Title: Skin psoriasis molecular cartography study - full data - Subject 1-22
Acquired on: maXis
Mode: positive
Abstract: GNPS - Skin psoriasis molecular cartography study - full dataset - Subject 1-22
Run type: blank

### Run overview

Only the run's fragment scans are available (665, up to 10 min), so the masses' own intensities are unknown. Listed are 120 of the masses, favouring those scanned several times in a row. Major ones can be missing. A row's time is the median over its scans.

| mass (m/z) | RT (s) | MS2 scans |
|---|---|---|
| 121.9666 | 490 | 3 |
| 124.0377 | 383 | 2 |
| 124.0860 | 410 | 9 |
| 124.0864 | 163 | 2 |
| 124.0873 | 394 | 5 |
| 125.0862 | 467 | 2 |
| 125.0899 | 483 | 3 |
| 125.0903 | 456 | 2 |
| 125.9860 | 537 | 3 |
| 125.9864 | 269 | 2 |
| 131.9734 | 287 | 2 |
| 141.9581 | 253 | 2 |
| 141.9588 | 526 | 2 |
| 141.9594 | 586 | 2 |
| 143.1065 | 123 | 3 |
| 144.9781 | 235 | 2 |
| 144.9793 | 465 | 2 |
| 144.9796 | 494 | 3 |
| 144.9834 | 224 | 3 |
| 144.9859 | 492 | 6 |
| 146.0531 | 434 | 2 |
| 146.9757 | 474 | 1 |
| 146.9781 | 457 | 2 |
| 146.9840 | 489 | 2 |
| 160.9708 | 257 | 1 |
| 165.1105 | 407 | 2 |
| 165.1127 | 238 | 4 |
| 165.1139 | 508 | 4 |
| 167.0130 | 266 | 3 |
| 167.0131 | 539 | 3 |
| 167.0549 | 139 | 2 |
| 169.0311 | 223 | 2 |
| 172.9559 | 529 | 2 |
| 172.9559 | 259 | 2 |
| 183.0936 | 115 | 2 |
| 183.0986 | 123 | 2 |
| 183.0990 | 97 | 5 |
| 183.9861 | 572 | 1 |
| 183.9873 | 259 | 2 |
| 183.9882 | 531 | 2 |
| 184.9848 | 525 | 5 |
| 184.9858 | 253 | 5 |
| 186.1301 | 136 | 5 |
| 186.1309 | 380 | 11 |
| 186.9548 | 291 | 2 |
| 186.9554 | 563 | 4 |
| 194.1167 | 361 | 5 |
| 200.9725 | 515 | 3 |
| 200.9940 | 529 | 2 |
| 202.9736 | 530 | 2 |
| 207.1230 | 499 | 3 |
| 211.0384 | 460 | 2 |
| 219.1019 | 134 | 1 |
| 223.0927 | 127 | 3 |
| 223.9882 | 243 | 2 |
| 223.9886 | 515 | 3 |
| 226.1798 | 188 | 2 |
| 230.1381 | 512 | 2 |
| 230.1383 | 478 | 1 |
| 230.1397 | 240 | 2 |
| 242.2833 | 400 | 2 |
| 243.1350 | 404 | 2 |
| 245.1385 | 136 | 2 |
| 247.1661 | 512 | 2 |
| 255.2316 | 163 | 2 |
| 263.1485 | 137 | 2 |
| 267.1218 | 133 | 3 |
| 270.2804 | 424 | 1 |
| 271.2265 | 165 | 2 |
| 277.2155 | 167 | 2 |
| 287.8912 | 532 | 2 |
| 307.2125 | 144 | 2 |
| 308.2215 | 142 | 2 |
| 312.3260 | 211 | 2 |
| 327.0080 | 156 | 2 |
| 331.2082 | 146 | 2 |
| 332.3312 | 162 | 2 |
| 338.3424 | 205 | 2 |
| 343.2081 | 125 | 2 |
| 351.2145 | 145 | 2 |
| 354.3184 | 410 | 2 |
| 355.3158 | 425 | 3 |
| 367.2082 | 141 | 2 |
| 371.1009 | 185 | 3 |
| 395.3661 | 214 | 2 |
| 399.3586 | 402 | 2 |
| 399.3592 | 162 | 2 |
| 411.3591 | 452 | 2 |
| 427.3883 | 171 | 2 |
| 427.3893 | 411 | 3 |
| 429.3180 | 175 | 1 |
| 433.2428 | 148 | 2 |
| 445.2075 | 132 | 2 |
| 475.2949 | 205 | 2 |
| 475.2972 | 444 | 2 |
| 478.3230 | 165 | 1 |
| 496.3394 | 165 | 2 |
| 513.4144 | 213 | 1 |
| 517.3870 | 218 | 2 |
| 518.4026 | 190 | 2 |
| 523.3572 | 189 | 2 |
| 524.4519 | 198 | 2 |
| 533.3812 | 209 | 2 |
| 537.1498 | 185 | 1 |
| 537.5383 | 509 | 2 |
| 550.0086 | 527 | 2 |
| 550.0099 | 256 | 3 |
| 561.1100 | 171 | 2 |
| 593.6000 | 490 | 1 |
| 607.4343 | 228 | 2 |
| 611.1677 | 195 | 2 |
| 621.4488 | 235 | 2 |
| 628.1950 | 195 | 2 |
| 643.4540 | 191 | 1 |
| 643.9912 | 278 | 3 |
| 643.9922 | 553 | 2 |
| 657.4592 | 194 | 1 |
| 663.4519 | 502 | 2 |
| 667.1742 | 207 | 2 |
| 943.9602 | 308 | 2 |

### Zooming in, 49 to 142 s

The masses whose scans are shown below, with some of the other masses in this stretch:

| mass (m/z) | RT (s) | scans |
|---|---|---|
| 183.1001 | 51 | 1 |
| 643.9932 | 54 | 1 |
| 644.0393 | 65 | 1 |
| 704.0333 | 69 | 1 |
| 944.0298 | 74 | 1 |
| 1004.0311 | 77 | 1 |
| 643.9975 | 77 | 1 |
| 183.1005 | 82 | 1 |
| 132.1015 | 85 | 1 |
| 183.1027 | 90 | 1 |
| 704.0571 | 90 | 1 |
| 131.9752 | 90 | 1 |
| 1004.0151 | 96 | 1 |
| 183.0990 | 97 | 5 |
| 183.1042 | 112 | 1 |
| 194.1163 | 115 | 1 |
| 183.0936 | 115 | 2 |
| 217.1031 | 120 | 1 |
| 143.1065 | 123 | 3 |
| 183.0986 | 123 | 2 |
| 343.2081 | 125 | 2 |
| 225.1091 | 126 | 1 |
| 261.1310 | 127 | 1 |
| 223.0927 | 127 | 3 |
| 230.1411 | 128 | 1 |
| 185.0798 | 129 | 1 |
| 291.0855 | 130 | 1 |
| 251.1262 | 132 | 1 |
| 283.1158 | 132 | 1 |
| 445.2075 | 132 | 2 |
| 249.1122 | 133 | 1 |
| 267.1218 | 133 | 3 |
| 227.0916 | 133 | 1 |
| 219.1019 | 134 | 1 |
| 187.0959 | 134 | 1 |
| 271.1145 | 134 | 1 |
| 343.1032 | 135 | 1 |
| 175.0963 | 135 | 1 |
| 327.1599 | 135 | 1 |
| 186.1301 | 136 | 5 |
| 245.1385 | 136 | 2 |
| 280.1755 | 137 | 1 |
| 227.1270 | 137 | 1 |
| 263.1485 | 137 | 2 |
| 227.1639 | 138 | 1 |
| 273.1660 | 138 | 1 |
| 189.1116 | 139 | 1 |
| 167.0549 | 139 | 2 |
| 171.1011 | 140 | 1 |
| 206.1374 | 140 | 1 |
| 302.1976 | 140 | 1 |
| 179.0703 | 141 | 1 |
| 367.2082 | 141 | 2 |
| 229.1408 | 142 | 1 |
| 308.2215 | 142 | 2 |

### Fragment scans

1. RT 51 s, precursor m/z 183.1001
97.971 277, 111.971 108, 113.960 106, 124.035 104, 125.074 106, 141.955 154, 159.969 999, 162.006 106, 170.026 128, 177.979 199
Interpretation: Reads as inorganic or metal-containing ion. (p = 0.80)

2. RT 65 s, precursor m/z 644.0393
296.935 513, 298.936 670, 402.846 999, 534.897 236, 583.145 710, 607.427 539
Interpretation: Tentatively Guanosine diphosphate mannose, Nc1nc2c(ncn2C2OC(COP(=O)(O)OP(=O)(O)OC3OC(CO)C(O)C(O)C3O)C(O)C2O)c(=O)[nH]1 or a related isomer (C16H25N5O16P2, [M+K]+). (p = 0.53).
Annotated peaks: 402.846 = C3KN3O14P2+•

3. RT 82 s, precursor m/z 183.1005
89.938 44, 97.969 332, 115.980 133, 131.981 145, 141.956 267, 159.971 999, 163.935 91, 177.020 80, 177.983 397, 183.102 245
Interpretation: Reads as inorganic or metal-containing ion. (p = 0.80)

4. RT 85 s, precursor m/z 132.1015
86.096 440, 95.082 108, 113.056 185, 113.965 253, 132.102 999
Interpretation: Likely formula C6H13NO2 ([M+H]+, ion C6H14NO2+).

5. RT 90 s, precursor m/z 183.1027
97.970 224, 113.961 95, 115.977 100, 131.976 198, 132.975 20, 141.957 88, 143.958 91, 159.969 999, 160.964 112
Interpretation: Reads as inorganic or metal-containing ion. (p = 0.80)

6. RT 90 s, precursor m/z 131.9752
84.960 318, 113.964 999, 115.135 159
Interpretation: Ion formula probably C3H2NO3S+. (p = 0.52).
Annotated peaks: 113.964 = C3NO2S+ (H2O lost)

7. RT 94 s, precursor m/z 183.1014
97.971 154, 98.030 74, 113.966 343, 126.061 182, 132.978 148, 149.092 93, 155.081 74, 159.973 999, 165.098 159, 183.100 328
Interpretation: Ion formula probably C10H15O3+. Some main peaks are unassigned, so the spectrum may be mixed.

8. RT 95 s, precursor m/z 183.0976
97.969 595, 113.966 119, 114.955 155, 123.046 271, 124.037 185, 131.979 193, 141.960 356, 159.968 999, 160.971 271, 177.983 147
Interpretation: Reads as inorganic or metal-containing ion. (p = 0.80)

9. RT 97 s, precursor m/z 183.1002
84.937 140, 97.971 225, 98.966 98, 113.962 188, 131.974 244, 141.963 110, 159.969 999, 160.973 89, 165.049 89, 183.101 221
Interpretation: Reads as inorganic or metal-containing ion. (p = 0.80)

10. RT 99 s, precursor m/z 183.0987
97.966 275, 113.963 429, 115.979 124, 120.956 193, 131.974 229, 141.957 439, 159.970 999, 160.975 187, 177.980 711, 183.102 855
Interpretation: Reads as inorganic or metal-containing ion. (p = 0.80)

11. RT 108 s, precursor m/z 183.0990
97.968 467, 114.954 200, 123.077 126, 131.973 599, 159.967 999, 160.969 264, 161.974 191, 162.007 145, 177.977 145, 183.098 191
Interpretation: Ion formula probably C6H11N6O+. A better scan would help confirm this. Some main peaks are unassigned, so the spectrum may be mixed.

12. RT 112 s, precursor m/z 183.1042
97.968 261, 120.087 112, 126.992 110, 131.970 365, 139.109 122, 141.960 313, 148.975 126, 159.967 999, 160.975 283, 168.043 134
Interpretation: Reads as inorganic or metal-containing ion. A better scan would help confirm this. (p = 0.65)

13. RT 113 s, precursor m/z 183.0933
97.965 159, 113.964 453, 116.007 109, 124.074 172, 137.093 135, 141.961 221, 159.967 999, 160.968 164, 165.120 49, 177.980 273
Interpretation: Reads as inorganic or metal-containing ion. A better scan would help confirm this. (p = 0.75)

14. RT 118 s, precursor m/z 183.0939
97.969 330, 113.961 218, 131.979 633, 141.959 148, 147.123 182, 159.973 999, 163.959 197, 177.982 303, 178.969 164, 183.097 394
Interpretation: Reads as inorganic or metal-containing ion. (p = 0.80)

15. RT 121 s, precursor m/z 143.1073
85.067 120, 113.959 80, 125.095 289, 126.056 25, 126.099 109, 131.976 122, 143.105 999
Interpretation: Ion formula probably C8H15O2+. A better scan would help confirm this.

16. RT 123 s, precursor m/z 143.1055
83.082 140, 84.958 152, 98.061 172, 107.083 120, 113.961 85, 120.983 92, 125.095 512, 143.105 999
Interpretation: Composition C8H15O2+; not identified further. A better scan would help confirm this.

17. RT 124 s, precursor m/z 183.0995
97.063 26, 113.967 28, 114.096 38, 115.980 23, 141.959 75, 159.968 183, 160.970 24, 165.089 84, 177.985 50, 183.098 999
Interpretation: Reads as inorganic or metal-containing ion. A better scan would help confirm this. (p = 0.77)

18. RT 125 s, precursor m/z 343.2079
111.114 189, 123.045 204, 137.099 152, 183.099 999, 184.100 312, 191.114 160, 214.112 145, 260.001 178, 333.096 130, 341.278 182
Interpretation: Ion formula probably C16H32NaO6+. A better scan would help confirm this. Some main peaks are unassigned, so the spectrum may be mixed.

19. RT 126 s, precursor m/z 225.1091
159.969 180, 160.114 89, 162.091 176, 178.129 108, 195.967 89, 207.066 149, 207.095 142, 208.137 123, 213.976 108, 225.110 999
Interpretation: Ion formula probably C10H18NaO4+. A better scan would help confirm this.

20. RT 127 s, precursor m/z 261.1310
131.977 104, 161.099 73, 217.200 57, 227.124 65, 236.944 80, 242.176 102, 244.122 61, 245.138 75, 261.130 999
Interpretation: Ion formula probably C10H22NaO6+. Another ion of the same compound would help confirm this.

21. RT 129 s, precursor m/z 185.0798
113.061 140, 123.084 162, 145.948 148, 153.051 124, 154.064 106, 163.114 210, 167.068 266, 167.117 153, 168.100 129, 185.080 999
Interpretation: Composition C9H13O4+; not identified further. A better scan would help confirm this.

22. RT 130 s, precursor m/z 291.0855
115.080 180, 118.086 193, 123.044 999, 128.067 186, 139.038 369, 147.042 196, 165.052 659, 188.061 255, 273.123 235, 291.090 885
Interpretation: Low-mass fragments fit 118.086 C5H12NO2+. No confident formula. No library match.

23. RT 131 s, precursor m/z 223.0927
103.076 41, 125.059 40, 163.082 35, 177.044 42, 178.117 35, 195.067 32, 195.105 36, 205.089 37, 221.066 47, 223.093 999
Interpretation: Ion formula probably C10H16NaO4+. A better scan would help confirm this.

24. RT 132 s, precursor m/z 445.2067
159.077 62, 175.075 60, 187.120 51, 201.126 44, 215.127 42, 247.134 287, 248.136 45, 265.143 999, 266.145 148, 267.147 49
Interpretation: Ion formula probably C21H33O10+. A better scan would help confirm this. (p = 0.89).
Annotated peaks: 175.075 = C11H11O2+; 201.126 = C14H17O+; 215.127 = C11H19O4+; 247.134 = C15H19O3+; 265.143 = C15H21O4+

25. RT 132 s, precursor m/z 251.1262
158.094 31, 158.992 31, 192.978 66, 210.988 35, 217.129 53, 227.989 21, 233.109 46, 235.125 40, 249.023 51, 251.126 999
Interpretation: Ion formula probably C12H20NaO4+. A better scan would help confirm this.

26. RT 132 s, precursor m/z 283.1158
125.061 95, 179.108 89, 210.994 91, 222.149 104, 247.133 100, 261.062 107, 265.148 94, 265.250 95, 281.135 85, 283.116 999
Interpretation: Ion formula probably C12H20NaO6+. A better scan would help confirm this.

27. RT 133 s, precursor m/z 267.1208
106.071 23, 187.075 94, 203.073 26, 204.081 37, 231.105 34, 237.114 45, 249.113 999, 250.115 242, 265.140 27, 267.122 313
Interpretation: Ion formula probably C14H19O5+. Another ion of the same compound would help confirm this. (p = 0.58).
Annotated peaks: 187.075 = C12H11O2+; 249.113 = C14H17O4+ (H2O lost); 267.122 = precursor

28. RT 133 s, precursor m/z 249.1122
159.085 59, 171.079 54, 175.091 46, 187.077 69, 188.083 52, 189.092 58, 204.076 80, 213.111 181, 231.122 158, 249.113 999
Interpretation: Ion formula probably C14H17O4+.

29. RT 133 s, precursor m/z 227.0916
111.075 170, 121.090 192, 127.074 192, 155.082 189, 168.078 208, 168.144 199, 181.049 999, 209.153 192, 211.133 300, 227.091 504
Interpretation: Ion formula probably C11H15O5+.

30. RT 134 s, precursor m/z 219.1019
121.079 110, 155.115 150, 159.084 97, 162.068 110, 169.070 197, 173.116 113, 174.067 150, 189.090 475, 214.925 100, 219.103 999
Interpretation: Likely formula C13H14O3 ([M+H]+, ion C13H15O3+).

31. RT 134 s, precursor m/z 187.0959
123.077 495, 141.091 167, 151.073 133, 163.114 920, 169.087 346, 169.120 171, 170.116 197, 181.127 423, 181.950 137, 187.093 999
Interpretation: Mass differences fit CH2O2 to 141.091. No confident formula. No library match.

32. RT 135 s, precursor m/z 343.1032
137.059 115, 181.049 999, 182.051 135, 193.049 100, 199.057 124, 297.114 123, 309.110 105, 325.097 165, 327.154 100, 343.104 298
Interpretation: Ion formula probably C15H19O9+. (p = 0.60).
Annotated peaks: 137.059 = C8H9O2+; 181.049 = C9H9O4+; 193.049 = C10H9O4+; 343.104 = precursor

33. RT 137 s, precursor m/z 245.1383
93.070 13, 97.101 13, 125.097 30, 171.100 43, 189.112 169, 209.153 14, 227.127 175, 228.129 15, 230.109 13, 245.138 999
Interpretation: Composition C12H21O5+; not identified further. (p = 0.96).
Annotated peaks: 93.070 = C7H9+; 97.101 = C7H13+; 125.097 = C8H13O+; 171.100 = C9H15O3+ (C3H6O2 lost); 189.112 = C9H17O4+ (C3H4O lost); 227.127 = C12H19O4+ (H2O lost); 245.138 = precursor

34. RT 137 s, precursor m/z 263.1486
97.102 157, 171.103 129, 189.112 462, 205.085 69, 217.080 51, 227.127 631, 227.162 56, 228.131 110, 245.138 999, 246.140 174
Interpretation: Likely formula C12H22O6 ([M+H]+, ion C12H23O6+). (p = 0.96). Likely class: Hydroxy acids and derivatives.
Annotated peaks: 97.102 = C7H13+; 189.112 = C9H17O4+ (C3H6O2 lost); 227.127 = C12H19O4+ (2 H2O lost); 245.138 = C12H21O5+ (H2O lost)

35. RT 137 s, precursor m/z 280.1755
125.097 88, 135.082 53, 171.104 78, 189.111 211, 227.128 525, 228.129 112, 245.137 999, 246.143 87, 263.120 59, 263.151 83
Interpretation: Appears at about the same time as scan 34, and together they fit one molecule, C12H22O6, as [M+H]+ there and [M+NH4]+ here. So this ion is probably C12H26NO6+.
Annotated peaks: 125.097 = C8H13O+; 189.111 = C9H17O4+ (C3H9NO2 lost); 227.128 = C12H19O4+ (2 H2O + NH3 lost); 245.137 = C12H21O5+ (H2O + NH3 lost)

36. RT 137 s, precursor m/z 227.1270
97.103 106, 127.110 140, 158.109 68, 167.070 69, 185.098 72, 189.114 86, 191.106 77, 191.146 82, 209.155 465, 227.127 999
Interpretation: Ion formula probably C12H19O4+. Another ion of the same compound would help confirm this.

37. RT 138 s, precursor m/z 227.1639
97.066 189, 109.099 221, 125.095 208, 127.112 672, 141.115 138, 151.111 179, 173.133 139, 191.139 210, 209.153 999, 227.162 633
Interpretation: Mass differences fit H2O to 209.153, 3 H2O to 173.133. Low-mass fragments fit 97.066 C6H9O+. No confident formula. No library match.

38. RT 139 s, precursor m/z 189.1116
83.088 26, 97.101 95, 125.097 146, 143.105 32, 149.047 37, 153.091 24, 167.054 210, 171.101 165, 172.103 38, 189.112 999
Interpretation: Likely formula C9H16O4 ([M+H]+, ion C9H17O4+). (p = 0.89).
Annotated peaks: 97.101 = C7H13+ (C2H4O4 lost); 125.097 = C8H13O+ (CH2O2 + H2O lost); 153.091 = C9H13O2+ (2 H2O lost); 171.101 = C9H15O3+ (H2O lost); 189.112 = precursor
Possible structures for C9H16O4 [M+H]+ (probability): 16% Azelaic acid, O=C(O)CCCCCCCC(=O)O; 84% none of these

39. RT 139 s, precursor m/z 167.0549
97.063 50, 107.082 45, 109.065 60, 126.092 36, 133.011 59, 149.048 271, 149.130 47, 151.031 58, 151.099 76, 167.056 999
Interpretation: Ion formula probably C5H11O6+.

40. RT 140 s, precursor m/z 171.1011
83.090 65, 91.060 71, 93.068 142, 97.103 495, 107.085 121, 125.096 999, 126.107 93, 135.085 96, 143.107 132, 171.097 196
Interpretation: Elutes with scan 38, and the two masses fit one molecule, C9H16O4, as [M+H]+ there and [M+H-H2O]+ here. The ion is then C9H15O3+.
Annotated peaks: 107.085 = C8H11+ (CH2O2 + H2O lost); 125.096 = C8H13O+ (CH2O2 lost); 143.107 = C8H15O2+ (CO lost)

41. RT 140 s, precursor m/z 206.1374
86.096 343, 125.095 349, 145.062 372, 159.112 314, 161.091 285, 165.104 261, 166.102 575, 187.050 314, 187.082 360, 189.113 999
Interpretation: Elutes with scan 38, and the two masses fit one molecule, C9H16O4, as [M+H]+ there and [M+NH4]+ here. The ion is then C9H20NO4+.

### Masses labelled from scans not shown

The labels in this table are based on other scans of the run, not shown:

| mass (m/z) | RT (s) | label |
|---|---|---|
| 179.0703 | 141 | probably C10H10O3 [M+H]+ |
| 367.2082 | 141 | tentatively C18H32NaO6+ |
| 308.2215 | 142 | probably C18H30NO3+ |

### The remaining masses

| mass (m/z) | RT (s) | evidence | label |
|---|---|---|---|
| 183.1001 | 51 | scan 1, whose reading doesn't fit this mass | unassigned |
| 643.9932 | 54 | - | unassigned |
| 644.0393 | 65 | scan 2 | tentatively Guanosine diphosphate mannose or an isomer, C16H25N5O16P2 [M+K]+ |
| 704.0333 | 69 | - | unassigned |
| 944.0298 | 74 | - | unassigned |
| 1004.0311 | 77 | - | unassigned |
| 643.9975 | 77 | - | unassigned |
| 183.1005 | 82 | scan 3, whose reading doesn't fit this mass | unassigned |
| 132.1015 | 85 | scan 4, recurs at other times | probably C6H13NO2 [M+H]+ (perhaps background, or a peak's tail) |
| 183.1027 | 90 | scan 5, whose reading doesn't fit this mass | unassigned |
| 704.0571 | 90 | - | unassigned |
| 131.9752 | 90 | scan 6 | tentatively C3H2NO3S+ |
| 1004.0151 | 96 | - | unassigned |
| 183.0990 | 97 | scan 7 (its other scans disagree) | tentatively C10H15O3+ (the spectrum may be mixed) |
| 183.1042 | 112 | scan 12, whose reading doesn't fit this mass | unassigned |
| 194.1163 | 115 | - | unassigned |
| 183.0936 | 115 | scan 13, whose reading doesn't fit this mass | unassigned |
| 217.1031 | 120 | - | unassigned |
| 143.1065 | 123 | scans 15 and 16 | tentatively C8H15O2+ |
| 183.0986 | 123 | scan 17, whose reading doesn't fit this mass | unassigned |
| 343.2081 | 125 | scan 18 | tentatively C16H32NaO6+ (the spectrum may be mixed) |
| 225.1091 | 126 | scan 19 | tentatively C10H18NaO4+ |
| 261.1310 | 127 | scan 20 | tentatively C10H22NaO6+ |
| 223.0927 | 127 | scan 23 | tentatively C10H16NaO4+ |
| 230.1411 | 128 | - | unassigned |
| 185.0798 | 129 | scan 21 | probably C9H13O4+ |
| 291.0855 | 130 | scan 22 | unassigned |
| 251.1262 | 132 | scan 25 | tentatively C12H20NaO4+ |
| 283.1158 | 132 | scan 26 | tentatively C12H20NaO6+ |
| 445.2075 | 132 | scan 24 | tentatively C21H33O10+ |
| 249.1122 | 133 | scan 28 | tentatively C14H17O4+ |
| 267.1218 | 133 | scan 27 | tentatively C14H19O5+ |
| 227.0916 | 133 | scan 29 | tentatively C11H15O5+ |
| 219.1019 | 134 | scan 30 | probably C13H14O3 [M+H]+ |
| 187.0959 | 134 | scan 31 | unassigned |
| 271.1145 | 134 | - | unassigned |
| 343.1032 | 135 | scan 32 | tentatively C15H19O9+ |
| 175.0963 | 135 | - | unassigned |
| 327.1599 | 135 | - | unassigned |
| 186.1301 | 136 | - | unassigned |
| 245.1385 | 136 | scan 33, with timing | probably [M+H-H2O]+ of the molecule that gives 263.1485 (C12H22O6) |
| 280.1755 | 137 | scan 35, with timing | probably [M+NH4]+ of the molecule that gives 263.1485 (C12H22O6) |
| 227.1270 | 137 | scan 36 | tentatively C12H19O4+ |
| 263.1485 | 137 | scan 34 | probably C12H22O6 [M+H]+ |
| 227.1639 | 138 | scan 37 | unassigned |
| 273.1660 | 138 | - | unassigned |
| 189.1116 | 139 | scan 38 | probably C9H16O4 [M+H]+ |
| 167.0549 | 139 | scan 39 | tentatively C5H11O6+ |
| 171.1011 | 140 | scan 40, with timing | probably [M+H-H2O]+ of the molecule that gives 189.1116 (C9H16O4) |
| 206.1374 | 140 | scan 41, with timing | probably [M+NH4]+ of the molecule that gives 189.1116 (C9H16O4) |
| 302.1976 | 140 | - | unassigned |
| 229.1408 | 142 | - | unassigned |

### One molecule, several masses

- At 137 s, 3 masses probably come from one molecule, C12H22O6: 263.1485 [M+H]+, 280.1755 [M+NH4]+ and 245.1385 [M+H-H2O]+.
- At 139 s, 3 masses probably come from one molecule, C9H16O4: 189.1116 [M+H]+, 206.1374 [M+NH4]+ and 171.1011 [M+H-H2O]+.